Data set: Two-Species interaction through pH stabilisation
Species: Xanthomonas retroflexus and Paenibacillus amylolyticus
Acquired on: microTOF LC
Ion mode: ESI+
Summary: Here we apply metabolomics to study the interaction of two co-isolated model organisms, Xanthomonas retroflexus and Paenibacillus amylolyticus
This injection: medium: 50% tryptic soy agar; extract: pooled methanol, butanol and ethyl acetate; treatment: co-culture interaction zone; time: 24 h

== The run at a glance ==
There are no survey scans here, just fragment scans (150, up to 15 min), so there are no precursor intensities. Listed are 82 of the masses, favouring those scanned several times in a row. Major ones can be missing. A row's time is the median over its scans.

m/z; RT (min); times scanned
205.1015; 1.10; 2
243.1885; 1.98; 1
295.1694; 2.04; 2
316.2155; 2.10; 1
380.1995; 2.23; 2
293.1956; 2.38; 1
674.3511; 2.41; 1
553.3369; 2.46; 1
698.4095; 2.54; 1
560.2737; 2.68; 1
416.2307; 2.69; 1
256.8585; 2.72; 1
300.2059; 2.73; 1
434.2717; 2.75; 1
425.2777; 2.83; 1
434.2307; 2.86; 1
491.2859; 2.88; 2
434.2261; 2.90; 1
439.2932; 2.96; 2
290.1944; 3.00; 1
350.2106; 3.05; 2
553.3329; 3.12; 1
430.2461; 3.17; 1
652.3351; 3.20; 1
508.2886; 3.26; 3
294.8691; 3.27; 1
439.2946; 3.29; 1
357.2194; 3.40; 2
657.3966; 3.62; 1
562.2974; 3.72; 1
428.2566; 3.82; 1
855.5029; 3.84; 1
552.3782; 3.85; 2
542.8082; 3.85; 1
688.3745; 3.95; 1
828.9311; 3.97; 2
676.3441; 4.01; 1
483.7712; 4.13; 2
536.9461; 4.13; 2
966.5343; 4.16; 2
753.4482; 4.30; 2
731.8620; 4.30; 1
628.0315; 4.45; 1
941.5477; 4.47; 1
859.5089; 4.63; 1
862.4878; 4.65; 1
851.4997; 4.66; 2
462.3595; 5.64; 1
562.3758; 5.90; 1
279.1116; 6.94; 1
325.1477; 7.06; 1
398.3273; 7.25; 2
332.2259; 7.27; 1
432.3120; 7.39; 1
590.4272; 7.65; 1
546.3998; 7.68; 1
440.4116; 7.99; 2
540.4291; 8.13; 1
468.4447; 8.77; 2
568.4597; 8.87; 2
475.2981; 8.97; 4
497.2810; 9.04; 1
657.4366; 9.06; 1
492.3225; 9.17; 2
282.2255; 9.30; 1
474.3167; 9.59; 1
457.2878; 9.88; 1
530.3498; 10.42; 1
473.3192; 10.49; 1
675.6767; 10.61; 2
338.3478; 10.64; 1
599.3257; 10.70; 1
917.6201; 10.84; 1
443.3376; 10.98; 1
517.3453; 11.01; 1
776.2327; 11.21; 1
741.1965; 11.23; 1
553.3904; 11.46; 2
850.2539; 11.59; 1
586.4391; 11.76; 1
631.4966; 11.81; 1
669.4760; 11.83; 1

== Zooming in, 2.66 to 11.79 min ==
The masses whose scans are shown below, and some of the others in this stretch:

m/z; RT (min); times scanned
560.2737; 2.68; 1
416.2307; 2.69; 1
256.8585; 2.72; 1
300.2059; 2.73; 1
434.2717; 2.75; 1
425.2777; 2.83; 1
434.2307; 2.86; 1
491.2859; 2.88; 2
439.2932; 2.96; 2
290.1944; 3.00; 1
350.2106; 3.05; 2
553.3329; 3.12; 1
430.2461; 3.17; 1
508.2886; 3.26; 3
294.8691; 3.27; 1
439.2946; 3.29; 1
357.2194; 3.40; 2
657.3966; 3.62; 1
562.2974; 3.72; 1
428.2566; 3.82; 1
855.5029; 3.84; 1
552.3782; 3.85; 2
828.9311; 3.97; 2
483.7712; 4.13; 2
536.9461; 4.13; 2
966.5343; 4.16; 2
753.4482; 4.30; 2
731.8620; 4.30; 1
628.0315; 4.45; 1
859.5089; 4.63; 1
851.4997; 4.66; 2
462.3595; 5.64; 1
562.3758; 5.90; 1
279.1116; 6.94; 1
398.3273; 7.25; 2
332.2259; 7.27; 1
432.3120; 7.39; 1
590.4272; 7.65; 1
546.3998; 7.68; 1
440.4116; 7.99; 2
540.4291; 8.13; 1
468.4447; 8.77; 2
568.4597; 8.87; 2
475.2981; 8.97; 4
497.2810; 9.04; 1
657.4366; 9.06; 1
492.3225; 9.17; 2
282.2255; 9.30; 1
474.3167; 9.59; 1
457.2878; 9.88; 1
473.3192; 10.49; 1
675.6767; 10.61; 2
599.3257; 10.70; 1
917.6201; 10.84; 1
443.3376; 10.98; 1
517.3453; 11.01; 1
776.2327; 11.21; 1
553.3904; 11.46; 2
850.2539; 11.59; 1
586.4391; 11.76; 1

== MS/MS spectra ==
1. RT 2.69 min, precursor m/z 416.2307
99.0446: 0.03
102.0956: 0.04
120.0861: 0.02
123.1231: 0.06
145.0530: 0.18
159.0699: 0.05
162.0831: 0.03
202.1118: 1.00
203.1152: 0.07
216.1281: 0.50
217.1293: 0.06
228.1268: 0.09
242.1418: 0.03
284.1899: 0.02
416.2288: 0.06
The ion is C20H34NO8+. This scan alone may not settle the call. Some main peaks are unassigned, so the spectrum may be mixed.

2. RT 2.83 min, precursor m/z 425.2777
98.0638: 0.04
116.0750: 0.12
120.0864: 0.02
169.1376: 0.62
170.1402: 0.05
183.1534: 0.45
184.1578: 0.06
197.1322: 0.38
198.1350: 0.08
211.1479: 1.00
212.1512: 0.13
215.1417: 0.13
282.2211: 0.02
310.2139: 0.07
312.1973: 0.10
Ion C21H37N4O5+, likely [M+H]+ of C21H36N4O5; structure open. This scan alone may not settle the call. Estimated probability 0.89.
Assigned peaks:
- 197.1322 C15H17+
- 211.1479 C16H19+
- 310.2139 C16H28N3O3+
- 312.1973 C20H26NO2+
Chance of each structure for C21H36N4O5 [M+H]+:
- CC(C)CC(N)C(=O)N1CCCC1C(=O)NC(C(=O)N1CCCC1C(=O)O)C(C)C (in silico) (12%)
- CCC(C)C(N)C(=O)N1CCCC1C(=O)NC(C(=O)N1CCCC1C(=O)O)C(C)C (in silico) (4%)
- none of these (84%)

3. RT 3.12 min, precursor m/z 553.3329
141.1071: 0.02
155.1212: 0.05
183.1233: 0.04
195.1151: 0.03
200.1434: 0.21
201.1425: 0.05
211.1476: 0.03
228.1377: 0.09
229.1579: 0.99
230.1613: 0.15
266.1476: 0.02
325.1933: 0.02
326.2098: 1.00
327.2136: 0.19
Tentatively CCC(C)C(NC(=O)C(N)CC(N)=O)C(=O)N1CCCC1C(=O)N1CCCC1C(=O)NC(CC(C)C)C(=O)O or a related isomer (C26H44N6O7, [M+H]+). Estimated probability 0.51. Class: Polypeptides.
Assigned peaks:
- 183.1233 C8H15N4O+
- 200.1434 C14H18N+
Chance of each structure for C26H44N6O7 [M+H]+:
- CCC(C)C(NC(=O)C(N)CC(N)=O)C(=O)N1CCCC1C(=O)N1CCCC1C(=O)NC(CC(C)C)C(=O)O (8%)
- CC(C)CC(NC(=O)C1CCCN1C(=O)C1CCCN1C(=O)C(NC(=O)C(N)CCC(N)=O)C(C)C)C(=O)O (in silico) (7%)
- CCC(C)C(NC(=O)C1CCCN1C(=O)C1CCCN1C(=O)C(NC(=O)C(N)CC(N)=O)C(C)CC)C(=O)O (in silico) (4%)
- none of these (81%)

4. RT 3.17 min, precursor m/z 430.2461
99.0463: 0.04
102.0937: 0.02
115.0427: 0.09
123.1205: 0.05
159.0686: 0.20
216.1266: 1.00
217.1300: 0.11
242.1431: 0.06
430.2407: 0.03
[M+H]+ of C21H35NO8, probably COC(=O)CCC(=O)OCCN1C(C)(C)CC(OC(=O)CCC(=O)OC)CC1(C)C. Estimated probability 0.78.
Assigned peaks:
- 216.1266 C10H18NO4+
Chance of each structure for C21H35NO8 [M+H]+:
- COC(=O)CCC(=O)OCCN1C(C)(C)CC(OC(=O)CCC(=O)OC)CC1(C)C (78%)
- none of these (22%)

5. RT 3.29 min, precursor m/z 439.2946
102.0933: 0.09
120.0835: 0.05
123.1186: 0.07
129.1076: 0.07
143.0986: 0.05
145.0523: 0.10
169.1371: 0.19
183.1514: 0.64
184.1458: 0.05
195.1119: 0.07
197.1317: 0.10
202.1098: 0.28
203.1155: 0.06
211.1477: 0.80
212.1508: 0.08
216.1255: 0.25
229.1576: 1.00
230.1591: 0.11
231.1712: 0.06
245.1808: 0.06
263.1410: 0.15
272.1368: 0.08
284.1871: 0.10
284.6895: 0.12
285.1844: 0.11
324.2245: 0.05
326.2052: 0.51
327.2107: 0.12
Ion C22H39N4O5+, likely [M+H]+ of C22H38N4O5; structure open. This scan alone may not settle the call. Estimated probability 0.78.
Assigned peaks:
- 102.0933 C5H12NO+
- 123.1186 C9H15+
- 145.0523 C7H5N4+
- 183.1514 C10H19N2O+
- 184.1458 C9H18N3O+
- 202.1098 C9H16NO4+
- 216.1255 C10H18NO4+
- 231.1712 C11H23N2O3+
- 263.1410 C14H19N2O3+
- 284.1871 C15H26NO4+

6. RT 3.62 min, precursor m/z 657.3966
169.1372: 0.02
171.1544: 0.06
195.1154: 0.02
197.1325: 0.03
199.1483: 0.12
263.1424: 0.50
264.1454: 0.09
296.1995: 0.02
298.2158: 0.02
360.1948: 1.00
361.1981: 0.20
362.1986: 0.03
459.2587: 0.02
[M+H]+ of C34H52N6O7; probably CC(C)C(N)C(=O)NC(C(=O)NC(C(=O)N1CCCC1C(=O)N1CCCC1C(=O)NC(Cc1ccccc1)C(=O)O)C(C)C)C(C)C or a near isomer. Estimated probability 0.72.
Assigned peaks:
- 199.1483 C15H19+

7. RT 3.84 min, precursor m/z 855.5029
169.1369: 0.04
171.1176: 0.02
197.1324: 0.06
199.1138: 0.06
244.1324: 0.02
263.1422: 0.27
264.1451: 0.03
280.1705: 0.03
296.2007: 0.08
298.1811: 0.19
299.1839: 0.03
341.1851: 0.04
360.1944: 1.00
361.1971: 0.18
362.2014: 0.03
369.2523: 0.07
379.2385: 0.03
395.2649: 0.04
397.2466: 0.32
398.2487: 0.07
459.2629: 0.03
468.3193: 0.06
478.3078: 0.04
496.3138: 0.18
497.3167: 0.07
Ion C43H67N8O10+, likely [M+H]+ of C43H66N8O10; structure open. Estimated probability 0.72.
Assigned peaks:
- 197.1324 C15H17+
Chance of each structure for C43H66N8O10 [M+H]+:
- CC(C)C(NC(=O)C(NC(=O)C1CCCN1C(=O)C(N)C(C)O)C(C)C)C(=O)NC(C(=O)N1CCCC1C(=O)N1CCCC1C(=O)NC(Cc1ccccc1)C(=O)O)C(C)C (16%)
- none of these (84%)

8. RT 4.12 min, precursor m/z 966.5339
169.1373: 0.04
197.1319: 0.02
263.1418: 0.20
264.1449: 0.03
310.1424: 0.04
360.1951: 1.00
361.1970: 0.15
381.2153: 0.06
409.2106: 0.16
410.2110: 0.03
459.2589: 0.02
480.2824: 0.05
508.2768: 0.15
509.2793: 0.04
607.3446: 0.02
Ion formula probably C48H72N9O12+. This scan alone may not settle the call. Estimated probability 0.72.

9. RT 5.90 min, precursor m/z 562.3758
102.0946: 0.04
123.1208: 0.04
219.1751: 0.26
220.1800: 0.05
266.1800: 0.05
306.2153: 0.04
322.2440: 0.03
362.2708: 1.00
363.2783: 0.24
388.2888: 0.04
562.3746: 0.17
Ion formula probably C32H52NO7+. Estimated probability 0.61.
Assigned peaks:
- 219.1751 C15H23O+
- 362.2708 C22H36NO3+
- 363.2783 C19H39O6+
- 562.3746 precursor
Chance of each structure for C32H51NO7 [M+H]+:
- CC(C)(C)c1cc(CCC(=O)OCCN2C(C)(C)CC(OC(=O)CCC(=O)O)CC2(C)C)cc(C(C)(C)C)c1O (in silico) (19%)
- none of these (81%)

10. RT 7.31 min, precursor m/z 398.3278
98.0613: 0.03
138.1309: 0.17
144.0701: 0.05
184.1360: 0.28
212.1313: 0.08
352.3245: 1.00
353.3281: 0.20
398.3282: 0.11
Ion formula probably C23H44NO4+. Estimated probability 0.75.
Assigned peaks:
- 184.1360 C10H18NO2+
- 212.1313 C11H18NO3+
- 352.3245 C22H42NO2+ (CH2O2 lost)
- 398.3282 precursor

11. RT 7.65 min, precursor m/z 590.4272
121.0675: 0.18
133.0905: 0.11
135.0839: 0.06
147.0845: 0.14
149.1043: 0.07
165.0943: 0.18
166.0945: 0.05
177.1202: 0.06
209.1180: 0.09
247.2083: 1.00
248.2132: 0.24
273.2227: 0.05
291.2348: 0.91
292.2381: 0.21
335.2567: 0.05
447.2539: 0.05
[M+NH4]+ of C31H56O9; best candidate, uncertain: CCCCCCCCCc1ccc(OCCOCCOCCOCCOCCOCCOCCOCCO)cc1. Estimated probability 0.64.
Assigned peaks:
- 209.1180 C12H17O3+
- 247.2083 C17H27O+
- 273.2227 C19H29O+
- 291.2348 C19H31O2+
Chance of each structure for C31H56O9 [M+NH4]+:
- CCCCCCCCCc1ccc(OCCOCCOCCOCCOCCOCCOCCOCCO)cc1 (64%)
- CCCCC(CCCC)c1ccc(OCCOCCOCCOCCOCCOCCOCCOCCO)cc1 (3%)
- none of these (33%)

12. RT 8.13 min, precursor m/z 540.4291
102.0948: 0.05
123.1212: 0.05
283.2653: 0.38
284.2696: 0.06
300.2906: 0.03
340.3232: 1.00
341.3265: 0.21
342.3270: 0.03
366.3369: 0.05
Ion C31H58NO6+, likely [M+H]+ of C31H57NO6; structure open. Estimated probability 0.81. Class: Fatty Acyls.
Assigned peaks:
- 283.2653 C18H35O2+
- 340.3232 C21H42NO2+
- 366.3369 C23H44NO2+
Chance of each structure for C31H57NO6 [M+H]+:
- CCCCCCCCCCCCCCCC(=O)OCCN1C(C)(C)CC(OC(=O)CCC(=O)O)CC1(C)C (in silico) (23%)
- none of these (77%)

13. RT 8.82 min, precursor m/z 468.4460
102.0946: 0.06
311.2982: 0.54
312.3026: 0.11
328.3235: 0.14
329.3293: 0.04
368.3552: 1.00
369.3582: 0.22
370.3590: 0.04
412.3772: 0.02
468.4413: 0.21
Tentatively CCCCCCCCCCCCCCCCCC(=O)OCCN1C(C)(C)CC(O)CC1(C)C or a related isomer (C29H57NO3, [M+H]+). This scan alone may not settle the call. Estimated probability 0.57.
Assigned peaks:
- 311.2982 C20H39O2+
- 328.3235 C20H42NO2+
- 368.3552 C23H46NO2+
- 468.4413 precursor

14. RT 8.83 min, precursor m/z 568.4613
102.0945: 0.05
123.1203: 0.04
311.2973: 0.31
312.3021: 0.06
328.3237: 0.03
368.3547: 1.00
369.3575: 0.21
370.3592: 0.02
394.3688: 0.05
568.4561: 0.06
Ion C33H62NO6+, likely [M+H]+ of C33H61NO6; structure open. Estimated probability 0.88.
Assigned peaks:
- 311.2973 C20H39O2+
- 368.3547 C23H46NO2+
- 394.3688 C25H48NO2+
- 568.4561 precursor
Chance of each structure for C33H61NO6 [M+H]+:
- CCCCCCCCCCCCCCCCCC(=O)OCCN1C(C)(C)CC(OC(=O)CCC(=O)O)CC1(C)C (in silico) (22%)
- none of these (78%)

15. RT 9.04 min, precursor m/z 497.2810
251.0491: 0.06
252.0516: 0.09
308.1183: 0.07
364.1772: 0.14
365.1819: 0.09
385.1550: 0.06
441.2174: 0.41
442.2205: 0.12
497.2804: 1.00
[M+Na]+ of C28H43O4P; best candidate, uncertain: bis(2,4-ditert-butylphenyl) hydrogen phosphate, CC(C)(C)c1ccc(OP(=O)(O)Oc2ccc(C(C)(C)C)cc2C(C)(C)C)c(C(C)(C)C)c1. This ion alone may not settle the call. Estimated probability 0.52.
Assigned peaks:
- 385.1550 C20H27NaO4P+
- 441.2174 C24H35NaO4P+ (C4H8 lost)
- 497.2804 precursor

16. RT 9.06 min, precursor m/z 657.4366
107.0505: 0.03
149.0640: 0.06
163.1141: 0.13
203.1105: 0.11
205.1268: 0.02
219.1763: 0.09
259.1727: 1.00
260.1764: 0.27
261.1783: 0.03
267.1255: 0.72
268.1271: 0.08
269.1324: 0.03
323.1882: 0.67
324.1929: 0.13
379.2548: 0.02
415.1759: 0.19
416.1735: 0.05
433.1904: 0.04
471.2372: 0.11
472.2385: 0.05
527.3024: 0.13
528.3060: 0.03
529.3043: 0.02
Ion C39H61O8+, likely [M+H]+ of C39H60O8; structure open. Estimated probability 0.78.
Assigned peaks:
- 163.1141 C11H15O+
- 219.1763 C15H23O+
- 259.1727 C17H23O2+
- 267.1255 C14H19O5+
- 323.1882 C18H27O5+
- 415.1759 C23H27O7+
- 433.1904 C23H29O8+
- 471.2372 C27H35O7+
- 527.3024 C31H43O7+
Chance of each structure for C39H60O8 [M+H]+:
- CC(C)(C)c1cc(CCC(=O)OCC(CO)(CO)COC(=O)CCc2cc(C(C)(C)C)c(O)c(C(C)(C)C)c2)cc(C(C)(C)C)c1O (45%)
- CC(C)(C)c1cc(CCC(=O)OCC(C)(COC(=O)CCc2cc(C(C)(C)C)c(O)c(C(C)(C)C)c2)C(O)O)cc(C(C)(C)C)c1O (6%)
- CC(C)(C)c1cc(CCC(=O)OCOCCCOCOC(=O)CCc2cc(C(C)(C)C)c(O)c(C(C)(C)C)c2)cc(C(C)(C)C)c1O (4%)
- none of these (45%)

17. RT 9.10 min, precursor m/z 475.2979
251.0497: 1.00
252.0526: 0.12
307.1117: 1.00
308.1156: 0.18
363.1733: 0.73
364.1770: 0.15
Comes out with scan 15, and together they fit one molecule, C28H43O4P, as [M+Na]+ there and [M+H]+ here. The ion is then C28H44O4P+.
Assigned peaks:
- 307.1117 C16H20O4P+
- 363.1733 C20H28O4P+

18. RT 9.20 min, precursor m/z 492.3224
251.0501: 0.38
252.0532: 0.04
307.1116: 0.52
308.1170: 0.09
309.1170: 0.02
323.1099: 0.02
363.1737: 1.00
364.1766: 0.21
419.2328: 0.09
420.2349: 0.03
[M+NH4]+ of C28H43O4P; best candidate, uncertain: bis(2,4-ditert-butylphenyl) hydrogen phosphate, CC(C)(C)c1ccc(OP(=O)(O)Oc2ccc(C(C)(C)C)cc2C(C)(C)C)c(C(C)(C)C)c1. Estimated probability 0.63.
Assigned peaks:
- 307.1116 C16H20O4P+
- 363.1737 C20H28O4P+
- 419.2328 C24H36O4P+ (C4H11N lost)
Chance of each structure for C28H43O4P [M+NH4]+:
- bis(2,4-ditert-butylphenyl) hydrogen phosphate, CC(C)(C)c1ccc(OP(=O)(O)Oc2ccc(C(C)(C)C)cc2C(C)(C)C)c(C(C)(C)C)c1 (63%)
- bis(2,6-ditert-butylphenyl) hydrogen phosphate, CC(C)(C)c1cccc(C(C)(C)C)c1OP(=O)(O)Oc1c(C(C)(C)C)cccc1C(C)(C)C (4%)
- bis(3,5-ditert-butylphenyl) hydrogen phosphate, CC(C)(C)c1cc(OP(=O)(O)Oc2cc(C(C)(C)C)cc(C(C)(C)C)c2)cc(C(C)(C)C)c1 (3%)
- none of these (30%)

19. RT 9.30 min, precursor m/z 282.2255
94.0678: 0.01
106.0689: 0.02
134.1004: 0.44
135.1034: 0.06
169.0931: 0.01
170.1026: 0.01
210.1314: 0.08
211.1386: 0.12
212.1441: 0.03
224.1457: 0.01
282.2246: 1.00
Ion formula probably C17H32NS+. Estimated probability 0.58.
Assigned peaks:
- 106.0689 C4H12NS+
- 134.1004 C6H16NS+
- 210.1314 C12H20NS+ (C5H12 lost)
- 282.2246 precursor

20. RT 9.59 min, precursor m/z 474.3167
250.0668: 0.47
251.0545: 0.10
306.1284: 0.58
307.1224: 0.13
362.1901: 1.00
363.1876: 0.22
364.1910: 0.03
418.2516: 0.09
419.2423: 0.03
Ion formula probably C28H45NO3P+. Estimated probability 0.72.
Assigned peaks:
- 306.1284 C16H21NO3P+
- 362.1901 C20H29NO3P+
- 418.2516 C24H37NO3P+ (C4H8 lost)
Chance of each structure for C28H44NO3P [M+H]+:
- CC(C)(C)c1ccc(OP(N)(=O)Oc2ccc(C(C)(C)C)cc2C(C)(C)C)c(C(C)(C)C)c1 (in silico) (18%)
- none of these (82%)

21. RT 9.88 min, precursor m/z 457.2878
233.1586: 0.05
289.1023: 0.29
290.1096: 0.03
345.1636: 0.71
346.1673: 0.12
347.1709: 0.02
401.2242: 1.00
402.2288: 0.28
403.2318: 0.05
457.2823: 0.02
Ion formula probably C28H42O3P+. Estimated probability 0.71.
Assigned peaks:
- 289.1023 C16H18O3P+
- 345.1636 C20H26O3P+
- 401.2242 C24H34O3P+ (C4H8 lost)
Chance of each structure for C28H41O3P [M+H]+:
- CC(C)(C)c1cc(C(C)(C)C)c2op(O)oc3c(C(C)(C)C)cc(C(C)(C)C)cc3c2c1 (27%)
- none of these (73%)

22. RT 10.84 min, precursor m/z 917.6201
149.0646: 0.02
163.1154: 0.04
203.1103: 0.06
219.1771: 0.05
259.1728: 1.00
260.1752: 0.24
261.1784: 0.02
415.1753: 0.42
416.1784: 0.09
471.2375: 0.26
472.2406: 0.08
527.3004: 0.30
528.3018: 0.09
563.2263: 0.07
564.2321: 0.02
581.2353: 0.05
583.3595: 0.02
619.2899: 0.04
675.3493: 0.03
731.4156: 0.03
[M+H]+ of C56H84O10, probably CC(C)(C)c1cc(CCC(=O)OCC(CO)(COC(=O)CCc2cc(C(C)(C)C)c(O)c(C(C)(C)C)c2)COC(=O)CCc2cc(C(C)(C)C)c(O)c(C(C)(C)C)c2)cc(C(C)(C)C)c1O. Estimated probability 0.73.
Assigned peaks:
- 219.1771 C15H23O+
- 259.1728 C17H23O2+
- 527.3004 C31H43O7+
- 563.2263 C32H35O9+
- 581.2353 C32H37O10+
Chance of each structure for C56H84O10 [M+H]+:
- CC(C)(C)c1cc(CCC(=O)OCC(CO)(COC(=O)CCc2cc(C(C)(C)C)c(O)c(C(C)(C)C)c2)COC(=O)CCc2cc(C(C)(C)C)c(O)c(C(C)(C)C)c2)cc(C(C)(C)C)c1O (73%)
- none of these (27%)

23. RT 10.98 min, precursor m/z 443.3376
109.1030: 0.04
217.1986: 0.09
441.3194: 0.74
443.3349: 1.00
Ion formula probably C25H47O6+.

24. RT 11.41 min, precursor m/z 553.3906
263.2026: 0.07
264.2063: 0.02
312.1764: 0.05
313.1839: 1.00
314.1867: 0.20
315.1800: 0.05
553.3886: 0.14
Ion C30H58NaO5S+, likely [M+Na]+ of C30H58O5S; structure open. Estimated probability 0.71.
Chance of each structure for C30H58O5S [M+Na]+:
- Didodecyl 3,3'-sulphinylbispropionate, CCCCCCCCCCCCOC(=O)CC[S+]([O-])CCC(=O)OCCCCCCCCCCCC (37%)
- none of these (63%)

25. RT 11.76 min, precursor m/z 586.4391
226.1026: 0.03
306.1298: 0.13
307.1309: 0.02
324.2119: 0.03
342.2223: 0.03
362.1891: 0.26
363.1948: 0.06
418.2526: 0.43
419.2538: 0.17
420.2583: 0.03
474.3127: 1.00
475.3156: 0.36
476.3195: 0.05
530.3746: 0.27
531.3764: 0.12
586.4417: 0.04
Ion C36H61NO3P+, likely [M+H]+ of C36H60NO3P; structure open. Estimated probability 0.83.
Assigned peaks:
- 362.1891 C20H29NO3P+
- 418.2526 C24H37NO3P+
- 474.3127 C28H45NO3P+
- 530.3746 C32H53NO3P+ (C4H8 lost)
- 586.4417 precursor
Chance of each structure for C36H60NO3P [M+H]+:
- CCCCN(CCCC)P(=O)(Oc1ccc(C(C)(C)C)cc1C(C)(C)C)Oc1ccc(C(C)(C)C)cc1C(C)(C)C (in silico) (11%)
- CC(C)(C)c1cc(C(C)(C)C)c(OP(N)(=O)Oc2c(C(C)(C)C)cc(C(C)(C)C)cc2C(C)(C)C)c(C(C)(C)C)c1 (in silico) (3%)
- none of these (86%)

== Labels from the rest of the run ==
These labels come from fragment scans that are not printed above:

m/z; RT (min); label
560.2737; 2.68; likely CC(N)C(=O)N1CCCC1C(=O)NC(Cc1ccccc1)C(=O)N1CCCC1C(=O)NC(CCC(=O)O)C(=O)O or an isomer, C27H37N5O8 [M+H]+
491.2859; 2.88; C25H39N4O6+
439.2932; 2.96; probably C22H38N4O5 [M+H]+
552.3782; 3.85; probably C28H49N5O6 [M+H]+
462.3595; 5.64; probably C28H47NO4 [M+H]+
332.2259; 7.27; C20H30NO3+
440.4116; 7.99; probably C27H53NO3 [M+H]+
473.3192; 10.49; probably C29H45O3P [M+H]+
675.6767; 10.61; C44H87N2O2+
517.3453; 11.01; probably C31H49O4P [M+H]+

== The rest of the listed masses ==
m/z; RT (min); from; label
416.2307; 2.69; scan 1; probably C20H34NO8+ (the spectrum may be mixed)
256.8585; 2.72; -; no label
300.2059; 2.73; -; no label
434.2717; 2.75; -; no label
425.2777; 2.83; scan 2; probably C21H36N4O5 [M+H]+
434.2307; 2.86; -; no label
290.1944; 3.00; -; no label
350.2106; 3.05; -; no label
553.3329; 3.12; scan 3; tentatively CCC(C)C(NC(=O)C(N)CC(N)=O)C(=O)N1CCCC1C(=O)N1CCCC1C(=O)NC(CC(C)C)C(=O)O or an isomer, C26H44N6O7 [M+H]+
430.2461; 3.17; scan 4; likely COC(=O)CCC(=O)OCCN1C(C)(C)CC(OC(=O)CCC(=O)OC)CC1(C)C, C21H35NO8 [M+H]+, usually a lab contaminant
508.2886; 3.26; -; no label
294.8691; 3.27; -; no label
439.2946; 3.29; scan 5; probably C22H38N4O5 [M+H]+
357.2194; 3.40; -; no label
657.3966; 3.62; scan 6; likely CC(C)C(N)C(=O)NC(C(=O)NC(C(=O)N1CCCC1C(=O)N1CCCC1C(=O)NC(Cc1ccccc1)C(=O)O)C(C)C)C(C)C or an isomer, C34H52N6O7 [M+H]+
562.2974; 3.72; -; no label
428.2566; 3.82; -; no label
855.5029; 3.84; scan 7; probably C43H66N8O10 [M+H]+
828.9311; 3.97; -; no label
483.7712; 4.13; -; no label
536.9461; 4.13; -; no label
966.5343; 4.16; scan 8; tentatively C48H72N9O12+
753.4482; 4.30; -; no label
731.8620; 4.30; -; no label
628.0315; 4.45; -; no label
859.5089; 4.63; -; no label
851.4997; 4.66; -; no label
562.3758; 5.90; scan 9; tentatively C32H52NO7+
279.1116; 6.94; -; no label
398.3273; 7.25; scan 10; tentatively C23H44NO4+
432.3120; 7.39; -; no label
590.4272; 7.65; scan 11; tentatively CCCCCCCCCc1ccc(OCCOCCOCCOCCOCCOCCOCCOCCO)cc1, C31H56O9 [M+NH4]+, usually a lab contaminant
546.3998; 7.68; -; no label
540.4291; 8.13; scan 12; probably C31H57NO6 [M+H]+
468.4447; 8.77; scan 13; tentatively CCCCCCCCCCCCCCCCCC(=O)OCCN1C(C)(C)CC(O)CC1(C)C or an isomer, C29H57NO3 [M+H]+, usually a lab contaminant
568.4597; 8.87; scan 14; probably C33H61NO6 [M+H]+
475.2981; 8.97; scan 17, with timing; probably [M+H]+ of the molecule that gives 497.2810 (C28H43O4P), usually a lab contaminant
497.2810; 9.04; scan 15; tentatively bis(2,4-ditert-butylphenyl) hydrogen phosphate, C28H43O4P [M+Na]+, usually a lab contaminant
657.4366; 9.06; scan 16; probably C39H60O8 [M+H]+
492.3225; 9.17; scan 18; tentatively bis(2,4-ditert-butylphenyl) hydrogen phosphate, C28H43O4P [M+NH4]+, usually a lab contaminant
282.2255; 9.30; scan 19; tentatively C17H32NS+
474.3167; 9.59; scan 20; tentatively C28H45NO3P+
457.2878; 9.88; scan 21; tentatively C28H42O3P+
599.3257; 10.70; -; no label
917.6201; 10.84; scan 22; likely CC(C)(C)c1cc(CCC(=O)OCC(CO)(COC(=O)CCc2cc(C(C)(C)C)c(O)c(C(C)(C)C)c2)COC(=O)CCc2cc(C(C)(C)C)c(O)c(C(C)(C)C)c2)cc(C(C)(C)C)c1O, C56H84O10 [M+H]+, usually a lab contaminant
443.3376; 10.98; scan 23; tentatively C25H47O6+
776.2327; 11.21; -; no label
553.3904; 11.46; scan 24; probably C30H58O5S [M+Na]+
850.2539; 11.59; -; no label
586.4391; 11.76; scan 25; probably C36H60NO3P [M+H]+

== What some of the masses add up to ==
- At 9.04 min, 2 masses probably come from one molecule, tentatively bis(2,4-ditert-butylphenyl) hydrogen phosphate (C28H43O4P), usually a lab contaminant: 497.2810 [M+Na]+ and 475.2981 [M+H]+.